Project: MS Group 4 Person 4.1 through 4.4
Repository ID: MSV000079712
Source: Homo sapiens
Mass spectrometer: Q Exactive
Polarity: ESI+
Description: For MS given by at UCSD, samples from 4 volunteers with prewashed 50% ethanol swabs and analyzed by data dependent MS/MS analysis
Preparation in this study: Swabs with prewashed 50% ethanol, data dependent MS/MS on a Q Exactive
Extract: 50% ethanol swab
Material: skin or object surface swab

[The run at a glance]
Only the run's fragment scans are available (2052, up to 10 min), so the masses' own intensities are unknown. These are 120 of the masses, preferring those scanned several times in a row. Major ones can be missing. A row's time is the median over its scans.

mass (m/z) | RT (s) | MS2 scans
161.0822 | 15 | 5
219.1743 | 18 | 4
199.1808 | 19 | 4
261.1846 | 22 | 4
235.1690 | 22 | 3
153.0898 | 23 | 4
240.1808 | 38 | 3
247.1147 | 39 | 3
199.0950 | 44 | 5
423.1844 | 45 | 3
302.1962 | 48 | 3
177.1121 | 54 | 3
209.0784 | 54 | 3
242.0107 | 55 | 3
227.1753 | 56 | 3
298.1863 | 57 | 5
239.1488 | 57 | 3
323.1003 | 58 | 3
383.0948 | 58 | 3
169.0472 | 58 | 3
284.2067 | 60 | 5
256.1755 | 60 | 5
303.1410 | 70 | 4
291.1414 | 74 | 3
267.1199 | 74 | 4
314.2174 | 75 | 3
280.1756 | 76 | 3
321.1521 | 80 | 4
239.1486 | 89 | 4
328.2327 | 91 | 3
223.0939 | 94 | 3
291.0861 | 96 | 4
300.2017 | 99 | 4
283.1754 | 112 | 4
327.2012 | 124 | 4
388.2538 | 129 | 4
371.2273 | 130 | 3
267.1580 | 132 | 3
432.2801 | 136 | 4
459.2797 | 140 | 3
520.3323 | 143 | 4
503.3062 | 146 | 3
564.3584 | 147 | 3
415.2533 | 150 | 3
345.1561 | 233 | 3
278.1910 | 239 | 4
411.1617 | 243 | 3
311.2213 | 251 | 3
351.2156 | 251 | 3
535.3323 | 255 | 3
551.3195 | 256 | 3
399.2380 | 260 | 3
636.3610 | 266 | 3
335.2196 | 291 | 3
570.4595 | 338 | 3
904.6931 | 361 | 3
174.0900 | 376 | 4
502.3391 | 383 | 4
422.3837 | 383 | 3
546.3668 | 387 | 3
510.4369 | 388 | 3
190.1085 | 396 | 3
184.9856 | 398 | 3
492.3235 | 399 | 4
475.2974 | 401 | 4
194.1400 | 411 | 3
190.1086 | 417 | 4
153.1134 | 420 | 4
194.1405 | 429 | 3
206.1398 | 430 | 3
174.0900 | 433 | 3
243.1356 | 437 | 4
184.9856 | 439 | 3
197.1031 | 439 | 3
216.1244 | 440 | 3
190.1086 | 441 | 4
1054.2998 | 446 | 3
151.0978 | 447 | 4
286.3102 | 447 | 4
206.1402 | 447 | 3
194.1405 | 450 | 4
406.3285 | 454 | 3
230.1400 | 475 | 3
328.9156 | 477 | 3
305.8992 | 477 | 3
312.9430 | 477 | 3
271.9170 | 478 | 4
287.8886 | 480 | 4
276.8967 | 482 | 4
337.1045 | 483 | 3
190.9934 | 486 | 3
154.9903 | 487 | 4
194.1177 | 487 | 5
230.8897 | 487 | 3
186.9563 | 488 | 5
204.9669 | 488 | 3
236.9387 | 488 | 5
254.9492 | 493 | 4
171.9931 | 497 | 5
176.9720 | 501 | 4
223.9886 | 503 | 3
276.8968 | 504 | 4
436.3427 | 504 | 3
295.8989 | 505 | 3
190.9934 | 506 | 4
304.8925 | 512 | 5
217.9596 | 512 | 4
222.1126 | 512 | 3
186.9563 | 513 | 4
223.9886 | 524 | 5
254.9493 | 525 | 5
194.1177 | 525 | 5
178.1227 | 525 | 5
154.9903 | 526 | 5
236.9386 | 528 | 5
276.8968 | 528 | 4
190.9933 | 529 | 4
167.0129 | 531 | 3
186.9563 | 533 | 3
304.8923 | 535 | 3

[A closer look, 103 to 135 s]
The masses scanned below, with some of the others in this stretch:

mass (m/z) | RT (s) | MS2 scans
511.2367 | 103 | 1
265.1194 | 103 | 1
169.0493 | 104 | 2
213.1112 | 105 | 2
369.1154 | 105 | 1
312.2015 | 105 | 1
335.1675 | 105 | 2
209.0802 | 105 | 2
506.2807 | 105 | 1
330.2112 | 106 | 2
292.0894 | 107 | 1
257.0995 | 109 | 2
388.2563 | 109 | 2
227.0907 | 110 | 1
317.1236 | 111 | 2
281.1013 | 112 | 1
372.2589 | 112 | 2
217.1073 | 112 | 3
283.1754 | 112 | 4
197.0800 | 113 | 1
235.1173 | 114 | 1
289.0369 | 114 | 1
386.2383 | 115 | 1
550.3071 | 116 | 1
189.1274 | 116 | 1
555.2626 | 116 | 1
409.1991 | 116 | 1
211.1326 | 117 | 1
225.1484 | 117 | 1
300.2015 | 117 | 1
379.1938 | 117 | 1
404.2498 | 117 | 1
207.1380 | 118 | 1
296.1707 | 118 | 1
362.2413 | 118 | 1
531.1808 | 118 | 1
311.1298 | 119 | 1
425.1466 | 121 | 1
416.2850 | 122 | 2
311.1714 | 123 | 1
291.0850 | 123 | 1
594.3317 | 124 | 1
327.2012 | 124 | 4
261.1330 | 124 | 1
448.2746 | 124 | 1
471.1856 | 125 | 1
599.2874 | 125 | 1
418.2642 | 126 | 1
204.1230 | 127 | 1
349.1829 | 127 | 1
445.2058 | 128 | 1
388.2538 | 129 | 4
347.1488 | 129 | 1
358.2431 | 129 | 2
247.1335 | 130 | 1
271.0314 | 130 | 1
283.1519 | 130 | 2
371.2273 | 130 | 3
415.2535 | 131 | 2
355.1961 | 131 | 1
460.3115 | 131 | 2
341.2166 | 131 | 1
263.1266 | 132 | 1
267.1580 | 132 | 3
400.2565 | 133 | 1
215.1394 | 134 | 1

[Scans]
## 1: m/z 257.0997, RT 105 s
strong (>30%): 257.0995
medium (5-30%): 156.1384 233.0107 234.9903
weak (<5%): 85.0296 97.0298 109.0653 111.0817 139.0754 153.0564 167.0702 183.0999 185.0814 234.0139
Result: Losses from the precursor: C2H2O3 to 183.0999. Small ions: 85.0296 C4H5O2+.

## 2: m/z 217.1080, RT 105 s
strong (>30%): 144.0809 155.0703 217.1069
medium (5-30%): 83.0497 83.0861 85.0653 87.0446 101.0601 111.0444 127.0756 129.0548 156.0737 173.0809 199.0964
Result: Best ion formula, uncertain: C10H17O5+.
Peak formulas, by exact mass: 217.1069 = C10H17O5+ precursor | 199.0964 = C10H15O4+ (H2O lost) | 173.0809 = C8H13O4+ (C2H4O lost) | 155.0703 = C8H11O3+ (C2H6O2 lost) | 129.0548 = C6H9O3+ (C4H8O2 lost) | 127.0756 = C7H11O2+ (C3H6O3 lost) | 111.0444 = C6H7O2+ | 101.0601 = C5H9O2+ | 87.0446 = C4H7O2+ | 85.0653 = C5H9O+ | 83.0861 = C6H11+ | 83.0497 = C5H7O+

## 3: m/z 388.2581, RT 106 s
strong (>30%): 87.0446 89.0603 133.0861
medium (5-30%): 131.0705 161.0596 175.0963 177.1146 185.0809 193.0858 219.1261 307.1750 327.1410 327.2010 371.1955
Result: Small ions: 89.0603 C4H9O2+, 87.0446 C4H7O2+. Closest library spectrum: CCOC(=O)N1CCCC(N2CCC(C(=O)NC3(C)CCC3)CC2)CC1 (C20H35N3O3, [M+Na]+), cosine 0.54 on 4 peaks; too weak to name it.

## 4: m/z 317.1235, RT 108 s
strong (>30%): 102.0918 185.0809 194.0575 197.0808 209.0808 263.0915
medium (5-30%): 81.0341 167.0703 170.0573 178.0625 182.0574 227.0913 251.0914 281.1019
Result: Ion C14H21O8+, likely [M+H]+ of C14H20O8; structure open.
Peak formulas, by exact mass: 281.1019 = C14H17O6+ (2 H2O lost) | 263.0915 = C14H15O5+ (3 H2O lost) | 251.0914 = C13H15O5+ | 227.0913 = C11H15O5+ (C3H6O3 lost) | 209.0808 = C11H13O4+ | 197.0808 = C10H13O4+ | 194.0575 = C10H10O4+• | 185.0809 = C9H13O4+ | 182.0574 = C9H10O4+• | 178.0625 = C10H10O3+• | 170.0573 = C8H10O4+• | 167.0703 = C9H11O3+ | 81.0341 = C5H5O+

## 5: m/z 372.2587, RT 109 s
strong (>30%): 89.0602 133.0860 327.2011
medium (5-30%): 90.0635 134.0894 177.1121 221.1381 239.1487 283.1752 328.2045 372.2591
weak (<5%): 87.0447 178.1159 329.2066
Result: Ion C16H38NO8+, likely [M+NH4]+ of C16H34O8; structure open. Likely class: Organooxygen compounds.
Peak formulas, by exact mass: 372.2591 = C16H38NO8+ precursor | 327.2011 = C14H31O8+ (C2H7N lost) | 283.1752 = C12H27O7+ (C4H11NO lost) | 239.1487 = C10H23O6+ | 89.0602 = C4H9O2+

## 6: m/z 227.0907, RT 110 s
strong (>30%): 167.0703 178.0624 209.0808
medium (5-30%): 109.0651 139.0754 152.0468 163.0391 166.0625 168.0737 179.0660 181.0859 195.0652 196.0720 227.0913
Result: The ion is C11H15O5+.
Peak formulas, by exact mass: 227.0913 = C11H15O5+ precursor | 209.0808 = C11H13O4+ (H2O lost) | 195.0652 = C10H11O4+ (CH4O lost) | 181.0859 = C10H13O3+ (CH2O2 lost) | 178.0624 = C10H10O3+• | 167.0703 = C9H11O3+ (C2H4O2 lost) | 166.0625 = C9H10O3+• | 163.0391 = C9H7O3+ | 139.0754 = C8H11O2+ (C3H4O3 lost) | 109.0651 = C7H9O+

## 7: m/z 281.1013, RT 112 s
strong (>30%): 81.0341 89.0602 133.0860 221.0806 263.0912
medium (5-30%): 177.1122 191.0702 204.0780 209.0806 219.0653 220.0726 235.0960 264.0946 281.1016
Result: Appears at about the same time as scan 4, and together they fit one molecule, C14H20O8, as [M+H]+ there and [M+H-2H2O]+ here. The ion is then C14H17O6+.
Peak formulas, by exact mass: 281.1016 = C14H17O6+ precursor | 263.0912 = C14H15O5+ (H2O lost) | 235.0960 = C13H15O4+ (CH2O2 lost) | 221.0806 = C12H13O4+ (C2H4O2 lost) | 220.0726 = C12H12O4+• | 219.0653 = C12H11O4+ (C2H6O2 lost) | 209.0806 = C11H13O4+ (C3H4O2 lost) | 204.0780 = C12H12O3+• | 191.0702 = C11H11O3+ (C3H6O3 lost) | 89.0602 = C4H9O2+ | 81.0341 = C5H5O+

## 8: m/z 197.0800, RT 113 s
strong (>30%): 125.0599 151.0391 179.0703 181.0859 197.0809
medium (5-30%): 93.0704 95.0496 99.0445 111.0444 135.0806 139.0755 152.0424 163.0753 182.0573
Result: The ion is C10H13O4+.
Peak formulas, by exact mass: 197.0809 = C10H13O4+ precursor | 182.0573 = C9H10O4+• | 179.0703 = C10H11O3+ (H2O lost) | 151.0391 = C8H7O3+ (C2H6O lost) | 139.0755 = C8H11O2+ (C2H2O2 lost) | 135.0806 = C9H11O+ (CH2O3 lost) | 125.0599 = C7H9O2+ (C3H4O2 lost) | 111.0444 = C6H7O2+ (C4H6O2 lost) | 99.0445 = C5H7O2+ (C5H6O2 lost) | 95.0496 = C6H7O+ | 93.0704 = C7H9+

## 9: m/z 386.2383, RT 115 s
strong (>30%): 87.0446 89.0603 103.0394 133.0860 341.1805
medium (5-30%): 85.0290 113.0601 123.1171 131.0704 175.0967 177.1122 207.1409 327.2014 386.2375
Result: Ion C16H36NO9+, likely [M+NH4]+ of C16H32O9; structure open.
Peak formulas, by exact mass: 386.2375 = C16H36NO9+ precursor | 341.1805 = C14H29O9+ (C2H7N lost) | 327.2014 = C14H31O8+ (C2H5NO lost) | 175.0967 = C8H15O4+ | 131.0704 = C6H11O3+ | 123.1171 = C9H15+ | 113.0601 = C6H9O2+ | 103.0394 = C4H7O3+ | 89.0603 = C4H9O2+ | 87.0446 = C4H7O2+ | 85.0290 = C4H5O2+
Candidates for C16H32O9 [M+NH4]+, with the chance of each: CCOC(=O)COCCOCCOCCOCCOCCOCCO 11% | OCCOCCOCCOC=COCCOCCOCCOCCO (in silico) 3% | not listed 86%

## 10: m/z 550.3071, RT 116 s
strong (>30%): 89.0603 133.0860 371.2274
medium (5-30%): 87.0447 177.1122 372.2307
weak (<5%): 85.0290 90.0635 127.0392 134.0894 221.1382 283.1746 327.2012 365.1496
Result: Ion C22H48NO14+, likely [M+NH4]+ of C22H44O14; structure open.
Peak formulas, by exact mass: 371.2274 = C16H35O9+ | 283.1746 = C12H27O7+ | 127.0392 = C6H7O3+ | 89.0603 = C4H9O2+ | 87.0447 = C4H7O2+
Candidates for C22H44O14 [M+NH4]+, with the chance of each: OCCOCCOCCOCCOCCOCCOCCOCCOC1OC(CO)C(O)C(O)C1O (in silico) 20% | not listed 80%

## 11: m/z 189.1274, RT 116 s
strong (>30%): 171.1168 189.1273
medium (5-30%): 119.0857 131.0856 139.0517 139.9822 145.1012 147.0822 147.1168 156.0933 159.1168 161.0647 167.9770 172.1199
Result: The ion is C13H17O+.
Peak formulas, by exact mass: 189.1273 = C13H17O+ precursor | 171.1168 = C13H15+ (H2O lost) | 159.1168 = C12H15+ (CH2O lost) | 156.0933 = C12H12+• | 147.1168 = C11H15+ (C2H2O lost) | 145.1012 = C11H13+ (C2H4O lost) | 131.0856 = C10H11+ (C3H6O lost) | 119.0857 = C9H11+ (C4H6O lost)

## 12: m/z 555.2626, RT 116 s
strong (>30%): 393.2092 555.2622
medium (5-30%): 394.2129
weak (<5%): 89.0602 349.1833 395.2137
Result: Elutes with scan 10, and together they fit one molecule, C22H44O14, as [M+NH4]+ there and [M+Na]+ here. That would make the ion C22H44NaO14+.
Peak formulas, by exact mass: 555.2622 = C22H44NaO14+ precursor | 393.2092 = C16H34NaO9+

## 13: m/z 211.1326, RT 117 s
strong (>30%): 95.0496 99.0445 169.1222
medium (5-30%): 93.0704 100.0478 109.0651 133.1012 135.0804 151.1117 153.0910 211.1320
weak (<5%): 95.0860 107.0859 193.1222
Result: The ion is C12H19O3+.
Peak formulas, by exact mass: 211.1320 = C12H19O3+ precursor | 193.1222 = C12H17O2+ (H2O lost) | 169.1222 = C10H17O2+ (C2H2O lost) | 153.0910 = C9H13O2+ (C3H6O lost) | 151.1117 = C10H15O+ (C2H4O2 lost) | 135.0804 = C9H11O+ (C3H8O2 lost) | 109.0651 = C7H9O+ | 99.0445 = C5H7O2+ | 95.0860 = C7H11+ | 95.0496 = C6H7O+ | 93.0704 = C7H9+

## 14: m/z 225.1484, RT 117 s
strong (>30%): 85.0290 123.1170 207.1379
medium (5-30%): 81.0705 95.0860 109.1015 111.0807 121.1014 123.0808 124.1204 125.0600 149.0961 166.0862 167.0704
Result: The ion is C13H21O3+.
Peak formulas, by exact mass: 207.1379 = C13H19O2+ (H2O lost) | 167.0704 = C9H11O3+ (C4H10 lost) | 149.0961 = C10H13O+ (C3H8O2 lost) | 125.0600 = C7H9O2+ | 123.1170 = C9H15+ | 123.0808 = C8H11O+ | 121.1014 = C9H13+ | 111.0807 = C7H11O+ | 109.1015 = C8H13+ | 95.0860 = C7H11+ | 85.0290 = C4H5O2+ | 81.0705 = C6H9+

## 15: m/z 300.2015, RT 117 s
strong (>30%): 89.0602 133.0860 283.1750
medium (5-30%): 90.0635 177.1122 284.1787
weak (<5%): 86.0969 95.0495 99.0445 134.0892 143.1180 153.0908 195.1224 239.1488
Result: Best structure, with high confidence: Hexaethylene glycol, OCCOCCOCCOCCOCCOCCO (C12H26O7, [M+NH4]+). Likely class: Organooxygen compounds.
Peak formulas, by exact mass: 283.1750 = C12H27O7+ (NH3 lost) | 239.1488 = C10H23O6+ (C2H7NO lost) | 195.1224 = C8H19O5+ | 95.0495 = C6H7O+ | 89.0602 = C4H9O2+
Candidates for C12H26O7 [M+NH4]+, with the chance of each: Hexaethylene glycol, OCCOCCOCCOCCOCCOCCO 92% | not listed 8%

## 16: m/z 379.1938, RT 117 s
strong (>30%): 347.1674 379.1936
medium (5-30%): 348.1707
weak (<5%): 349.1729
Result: Best ion formula, uncertain: C22H24FN4O+.
Peak formulas, by exact mass: 379.1936 = C22H24FN4O+ precursor | 347.1674 = C21H20FN4+ (CH4O lost)

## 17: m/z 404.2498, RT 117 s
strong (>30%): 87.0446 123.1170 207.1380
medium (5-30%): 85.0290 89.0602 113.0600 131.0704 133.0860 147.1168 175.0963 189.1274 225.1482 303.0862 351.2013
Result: Best ion formula, uncertain: C16H38NO10+. Another ion of the same compound would help confirm this.
Peak formulas, by exact mass: 351.2013 = C16H31O8+ (2 H2O + NH3 lost) | 225.1482 = C13H21O3+ | 207.1380 = C13H19O2+ | 189.1274 = C13H17O+ | 175.0963 = C8H15O4+ | 147.1168 = C11H15+ | 131.0704 = C6H11O3+ | 123.1170 = C9H15+ | 113.0600 = C6H9O2+ | 89.0602 = C4H9O2+ | 87.0446 = C4H7O2+ | 85.0290 = C4H5O2+

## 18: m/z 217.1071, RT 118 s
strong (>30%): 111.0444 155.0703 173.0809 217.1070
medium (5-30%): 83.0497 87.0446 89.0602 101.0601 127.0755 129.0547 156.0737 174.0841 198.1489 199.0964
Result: The ion is C10H17O5+.
Peak formulas, by exact mass: 217.1070 = C10H17O5+ precursor | 199.0964 = C10H15O4+ (H2O lost) | 173.0809 = C8H13O4+ (C2H4O lost) | 155.0703 = C8H11O3+ (C2H6O2 lost) | 129.0547 = C6H9O3+ (C4H8O2 lost) | 127.0755 = C7H11O2+ (C3H6O3 lost) | 111.0444 = C6H7O2+ | 101.0601 = C5H9O2+ | 89.0602 = C4H9O2+ | 87.0446 = C4H7O2+ | 83.0497 = C5H7O+

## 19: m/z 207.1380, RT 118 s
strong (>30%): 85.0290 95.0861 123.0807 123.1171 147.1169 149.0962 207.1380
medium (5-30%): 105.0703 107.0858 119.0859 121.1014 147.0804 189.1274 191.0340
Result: The ion is C13H19O2+.
Peak formulas, by exact mass: 207.1380 = C13H19O2+ precursor | 189.1274 = C13H17O+ (H2O lost) | 149.0962 = C10H13O+ (C3H6O lost) | 147.1169 = C11H15+ (C2H4O2 lost) | 147.0804 = C10H11O+ (C3H8O lost) | 123.1171 = C9H15+ (C4H4O2 lost) | 123.0807 = C8H11O+ (C5H8O lost) | 121.1014 = C9H13+ (C4H6O2 lost) | 119.0859 = C9H11+ (C4H8O2 lost) | 107.0858 = C8H11+ | 105.0703 = C8H9+ | 95.0861 = C7H11+ | 85.0290 = C4H5O2+

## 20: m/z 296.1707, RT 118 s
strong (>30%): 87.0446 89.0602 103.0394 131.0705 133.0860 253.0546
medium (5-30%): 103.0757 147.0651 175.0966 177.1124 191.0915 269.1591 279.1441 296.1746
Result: Ion C12H26NO7+, likely [M+NH4]+ of C12H22O7; structure open.
Peak formulas, by exact mass: 279.1441 = C12H23O7+ (NH3 lost) | 269.1591 = C11H25O7+ (HCN lost) | 191.0915 = C8H15O5+ | 175.0966 = C8H15O4+ | 147.0651 = C6H11O4+ | 131.0705 = C6H11O3+ | 103.0757 = C5H11O2+ | 103.0394 = C4H7O3+ | 89.0602 = C4H9O2+ | 87.0446 = C4H7O2+
Candidates for C12H22O7 [M+NH4]+, with the chance of each: 1,4,7,10,13,16-hexaoxacyclooctadecan-2-one, O=C1COCCOCCOCCOCCOCCO1 49% | not listed 51%

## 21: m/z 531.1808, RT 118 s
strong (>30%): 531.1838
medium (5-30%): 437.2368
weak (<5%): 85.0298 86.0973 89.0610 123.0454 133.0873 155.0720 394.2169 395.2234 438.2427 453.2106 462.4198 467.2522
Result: Small ions: 86.0973 C5H12N+.

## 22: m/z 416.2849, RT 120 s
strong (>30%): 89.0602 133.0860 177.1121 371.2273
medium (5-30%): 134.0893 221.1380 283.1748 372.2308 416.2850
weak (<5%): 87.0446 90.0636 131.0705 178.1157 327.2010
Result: Ion C18H42NO9+, likely [M+NH4]+ of C18H38O9; structure open.
Peak formulas, by exact mass: 416.2850 = C18H42NO9+ precursor | 371.2273 = C16H35O9+ (C2H7N lost) | 327.2010 = C14H31O8+ (C4H11NO lost) | 283.1748 = C12H27O7+ | 221.1380 = C10H21O5+ | 89.0602 = C4H9O2+ | 87.0446 = C4H7O2+
Candidates for C18H38O9 [M+NH4]+, with the chance of each: 3,6,9,12,15,18,21,24-octaoxahexacosan-1-ol, CCOCCOCCOCCOCCOCCOCCOCCOCCO 41% | not listed 59%

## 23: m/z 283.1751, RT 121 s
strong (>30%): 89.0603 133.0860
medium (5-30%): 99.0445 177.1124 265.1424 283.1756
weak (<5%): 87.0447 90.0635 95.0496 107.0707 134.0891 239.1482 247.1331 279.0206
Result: Elutes with scan 15, and the two masses fit one molecule, C12H26O7, as [M+NH4]+ there and [M+H]+ here. C12H26O7, [M+H]+: Hexaethylene glycol or an isomer (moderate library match). OCCOCCOCCOCCOCCOCCO.
Peak formulas, by exact mass: 283.1756 = C12H27O7+ precursor | 239.1482 = C10H23O6+ (C2H4O lost) | 89.0603 = C4H9O2+ | 87.0447 = C4H7O2+

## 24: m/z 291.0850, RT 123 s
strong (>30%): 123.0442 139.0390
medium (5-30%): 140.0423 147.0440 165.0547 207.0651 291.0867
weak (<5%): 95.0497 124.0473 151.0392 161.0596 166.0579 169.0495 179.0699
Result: Neutral formula C15H14O6 ([M+H]+); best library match epicatechin, SMILES c1c(O)cc2c(c1O)CC(O)C(c1ccc(O)c(O)c1)O2. The spectrum does not separate it from 3`,4,4`,5,7-Pentahydroxyflavan (Oc1cc(O)c2c(c1)OC(c1ccc(O)c(O)c1)CC2O).
Peak formulas, by exact mass: 291.0867 = C15H15O6+ precursor | 207.0651 = C11H11O4+ (C4H4O2 lost) | 179.0699 = C10H11O3+ | 169.0495 = C8H9O4+ | 165.0547 = C9H9O3+ | 161.0596 = C10H9O2+ | 151.0392 = C8H7O3+ | 147.0440 = C9H7O2+ | 139.0390 = C7H7O3+ | 123.0442 = C7H7O2+ | 95.0497 = C6H7O+

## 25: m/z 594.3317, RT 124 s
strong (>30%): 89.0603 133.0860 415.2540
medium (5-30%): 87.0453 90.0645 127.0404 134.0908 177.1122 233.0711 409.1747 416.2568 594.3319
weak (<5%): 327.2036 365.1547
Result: Ion C24H52NO15+, likely [M+NH4]+ of C24H48O15; structure open.
Peak formulas, by exact mass: 594.3319 = C24H52NO15+ precursor | 415.2540 = C18H39O10+ | 327.2036 = C14H31O8+ | 89.0603 = C4H9O2+
Candidates for C24H48O15 [M+NH4]+, with the chance of each: OCCOCCOCCOCCOCCOCCOCCOCCOCCOC1OC(CO)C(O)C(O)C1O (in silico) 21% | not listed 79%

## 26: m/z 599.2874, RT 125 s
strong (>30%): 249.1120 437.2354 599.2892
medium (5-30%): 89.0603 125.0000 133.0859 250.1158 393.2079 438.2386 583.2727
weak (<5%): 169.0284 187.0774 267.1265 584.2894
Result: Comes out with scan 25, and the two masses fit one molecule, C24H48O15, as [M+NH4]+ there and [M+Na]+ here. That would make the ion C24H48NaO15+.
Peak formulas, by exact mass: 599.2892 = C24H48NaO15+ precursor | 437.2354 = C18H38NaO10+ | 393.2079 = C16H34NaO9+ | 249.1120 = C14H17O4+ | 89.0603 = C4H9O2+

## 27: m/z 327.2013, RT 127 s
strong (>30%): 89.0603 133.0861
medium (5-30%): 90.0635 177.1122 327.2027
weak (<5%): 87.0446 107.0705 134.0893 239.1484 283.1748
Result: [M+H]+ of C14H30O8, probably heptaethylene glycol, OCCOCCOCCOCCOCCOCCOCCO. Likely class: Organooxygen compounds.
Peak formulas, by exact mass: 327.2027 = C14H31O8+ precursor | 89.0603 = C4H9O2+
Candidates for C14H30O8 [M+H]+, with the chance of each: heptaethylene glycol, OCCOCCOCCOCCOCCOCCOCCO 82% | not listed 18%

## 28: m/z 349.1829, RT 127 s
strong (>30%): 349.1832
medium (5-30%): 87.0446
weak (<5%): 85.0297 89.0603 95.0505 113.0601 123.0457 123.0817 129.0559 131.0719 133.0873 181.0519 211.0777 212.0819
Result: Comes out with scan 27, and the two masses fit one molecule, C14H30O8, as [M+H]+ there and [M+Na]+ here. [M+Na]+ of C14H30O8, probably heptaethylene glycol, OCCOCCOCCOCCOCCOCCOCCO. Another ion of the same compound would help confirm this.
Peak formulas, by exact mass: 349.1832 = C14H30NaO8+ precursor | 129.0559 = C6H9O3+ | 123.0817 = C8H11O+ | 113.0601 = C6H9O2+ | 89.0603 = C4H9O2+ | 87.0446 = C4H7O2+

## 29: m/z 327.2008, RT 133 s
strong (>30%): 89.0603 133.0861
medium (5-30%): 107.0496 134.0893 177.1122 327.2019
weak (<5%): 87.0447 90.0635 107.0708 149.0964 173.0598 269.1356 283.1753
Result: The ion is C14H31O8+.
Peak formulas, by exact mass: 327.2019 = C14H31O8+ precursor | 283.1753 = C12H27O7+ (C2H4O lost) | 107.0496 = C7H7O+ | 89.0603 = C4H9O2+ | 87.0447 = C4H7O2+

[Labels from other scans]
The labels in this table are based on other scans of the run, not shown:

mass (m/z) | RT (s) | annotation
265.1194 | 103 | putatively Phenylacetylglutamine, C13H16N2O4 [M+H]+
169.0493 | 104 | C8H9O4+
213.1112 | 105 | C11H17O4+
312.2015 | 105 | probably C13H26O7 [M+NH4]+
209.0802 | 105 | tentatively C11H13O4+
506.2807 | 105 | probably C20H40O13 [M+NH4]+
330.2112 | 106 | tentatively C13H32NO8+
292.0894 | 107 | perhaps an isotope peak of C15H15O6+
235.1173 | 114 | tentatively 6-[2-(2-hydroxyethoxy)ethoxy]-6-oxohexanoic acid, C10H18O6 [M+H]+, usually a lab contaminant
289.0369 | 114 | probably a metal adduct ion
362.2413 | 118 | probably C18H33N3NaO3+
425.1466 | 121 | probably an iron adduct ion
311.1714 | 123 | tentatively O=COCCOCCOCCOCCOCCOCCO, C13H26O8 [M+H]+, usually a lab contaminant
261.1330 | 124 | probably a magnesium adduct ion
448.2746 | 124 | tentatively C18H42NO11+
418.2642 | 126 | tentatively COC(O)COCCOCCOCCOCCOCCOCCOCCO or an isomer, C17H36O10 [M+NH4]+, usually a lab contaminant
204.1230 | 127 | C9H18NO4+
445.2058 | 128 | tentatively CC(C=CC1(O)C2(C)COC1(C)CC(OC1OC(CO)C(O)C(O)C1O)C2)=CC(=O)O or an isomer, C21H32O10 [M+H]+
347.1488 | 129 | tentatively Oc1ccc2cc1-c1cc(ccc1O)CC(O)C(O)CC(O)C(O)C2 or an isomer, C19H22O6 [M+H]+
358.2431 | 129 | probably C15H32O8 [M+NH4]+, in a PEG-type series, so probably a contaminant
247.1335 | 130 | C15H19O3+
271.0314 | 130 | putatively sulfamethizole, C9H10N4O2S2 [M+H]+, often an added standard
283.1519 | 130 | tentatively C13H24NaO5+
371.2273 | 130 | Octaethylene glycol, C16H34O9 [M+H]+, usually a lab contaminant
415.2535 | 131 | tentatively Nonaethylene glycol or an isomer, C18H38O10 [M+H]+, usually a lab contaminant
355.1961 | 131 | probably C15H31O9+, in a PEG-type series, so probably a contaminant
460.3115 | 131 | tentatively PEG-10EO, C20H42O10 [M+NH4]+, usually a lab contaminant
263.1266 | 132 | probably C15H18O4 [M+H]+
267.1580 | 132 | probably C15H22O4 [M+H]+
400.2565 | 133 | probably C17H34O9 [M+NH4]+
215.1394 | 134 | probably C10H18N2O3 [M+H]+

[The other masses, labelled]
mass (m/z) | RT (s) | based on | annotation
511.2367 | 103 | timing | probably [M+Na]+ of the molecule that gives 506.2807 (C20H40O13)
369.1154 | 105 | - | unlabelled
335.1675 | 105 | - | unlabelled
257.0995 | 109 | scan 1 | unlabelled
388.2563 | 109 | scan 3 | unlabelled
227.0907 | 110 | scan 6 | C11H15O5+
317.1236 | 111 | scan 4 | probably C14H20O8 [M+H]+
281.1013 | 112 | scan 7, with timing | probably [M+H-2H2O]+ of the molecule that gives 317.1236 (C14H20O8)
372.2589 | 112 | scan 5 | probably C16H34O8 [M+NH4]+, in a PEG-type series, so probably a contaminant
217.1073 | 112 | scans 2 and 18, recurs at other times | tentatively C10H17O5+ (perhaps background, or a peak's tail)
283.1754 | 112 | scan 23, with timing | probably [M+H]+ of the molecule that gives 300.2015 (Hexaethylene glycol), usually a lab contaminant
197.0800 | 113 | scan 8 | C10H13O4+
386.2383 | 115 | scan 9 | probably C16H32O9 [M+NH4]+
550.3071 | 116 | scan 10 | probably C22H44O14 [M+NH4]+
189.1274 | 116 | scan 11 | C13H17O+
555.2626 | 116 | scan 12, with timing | probably [M+Na]+ of the molecule that gives 550.3071 (C22H44O14)
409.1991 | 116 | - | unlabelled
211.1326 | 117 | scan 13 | C12H19O3+
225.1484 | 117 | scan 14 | C13H21O3+
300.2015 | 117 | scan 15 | Hexaethylene glycol, C12H26O7 [M+NH4]+, usually a lab contaminant
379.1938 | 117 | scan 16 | tentatively C22H24FN4O+
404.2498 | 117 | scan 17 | tentatively C16H38NO10+
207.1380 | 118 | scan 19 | C13H19O2+
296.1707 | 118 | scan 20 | probably C12H22O7 [M+NH4]+
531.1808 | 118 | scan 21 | unlabelled
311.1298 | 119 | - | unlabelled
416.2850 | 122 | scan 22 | probably C18H38O9 [M+NH4]+, in a PEG-type series, so probably a contaminant
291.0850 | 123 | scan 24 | putatively epicatechin or an isomer, C15H14O6 [M+H]+
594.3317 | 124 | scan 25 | probably C24H48O15 [M+NH4]+
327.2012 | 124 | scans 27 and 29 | likely heptaethylene glycol, C14H30O8 [M+H]+, usually a lab contaminant
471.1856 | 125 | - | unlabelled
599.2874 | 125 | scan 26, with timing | probably [M+Na]+ of the molecule that gives 594.3317 (C24H48O15)
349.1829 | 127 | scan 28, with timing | probably [M+Na]+ of the molecule that gives 327.2012 (likely heptaethylene glycol), usually a lab contaminant
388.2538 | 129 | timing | probably [M+NH4]+ of the molecule that gives 371.2273 (Octaethylene glycol), usually a lab contaminant
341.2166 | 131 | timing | probably [M+H]+ of the molecule that gives 358.2431 (C15H32O8), in a PEG-type series, so probably a contaminant

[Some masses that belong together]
- At 105 s, 2 masses probably come from one molecule, C20H40O13: 506.2807 [M+NH4]+ and 511.2367 [M+Na]+.
- At 111 s, 2 masses probably come from one molecule, C14H20O8: 317.1236 [M+H]+ and 281.1013 [M+H-2H2O]+.
- At 116 s, 2 masses probably come from one molecule, C22H44O14: 550.3071 [M+NH4]+ and 555.2626 [M+Na]+.
- At 117 s, 2 masses probably come from one molecule, Hexaethylene glycol (C12H26O7), usually a lab contaminant: 300.2015 [M+NH4]+ and 283.1754 [M+H]+.
- At 124 s, 2 masses probably come from one molecule, C24H48O15: 594.3317 [M+NH4]+ and 599.2874 [M+Na]+.
- At 124 s, 2 masses probably come from one molecule, likely heptaethylene glycol (C14H30O8), usually a lab contaminant: 327.2012 [M+H]+ and 349.1829 [M+Na]+.
- At 129 s, 2 masses probably come from one molecule, C15H32O8, in a PEG-type series, so probably a contaminant: 358.2431 [M+NH4]+ and 341.2166 [M+H]+.
- At 130 s, 2 masses probably come from one molecule, Octaethylene glycol (C16H34O9), usually a lab contaminant: 371.2273 [M+H]+ and 388.2538 [M+NH4]+.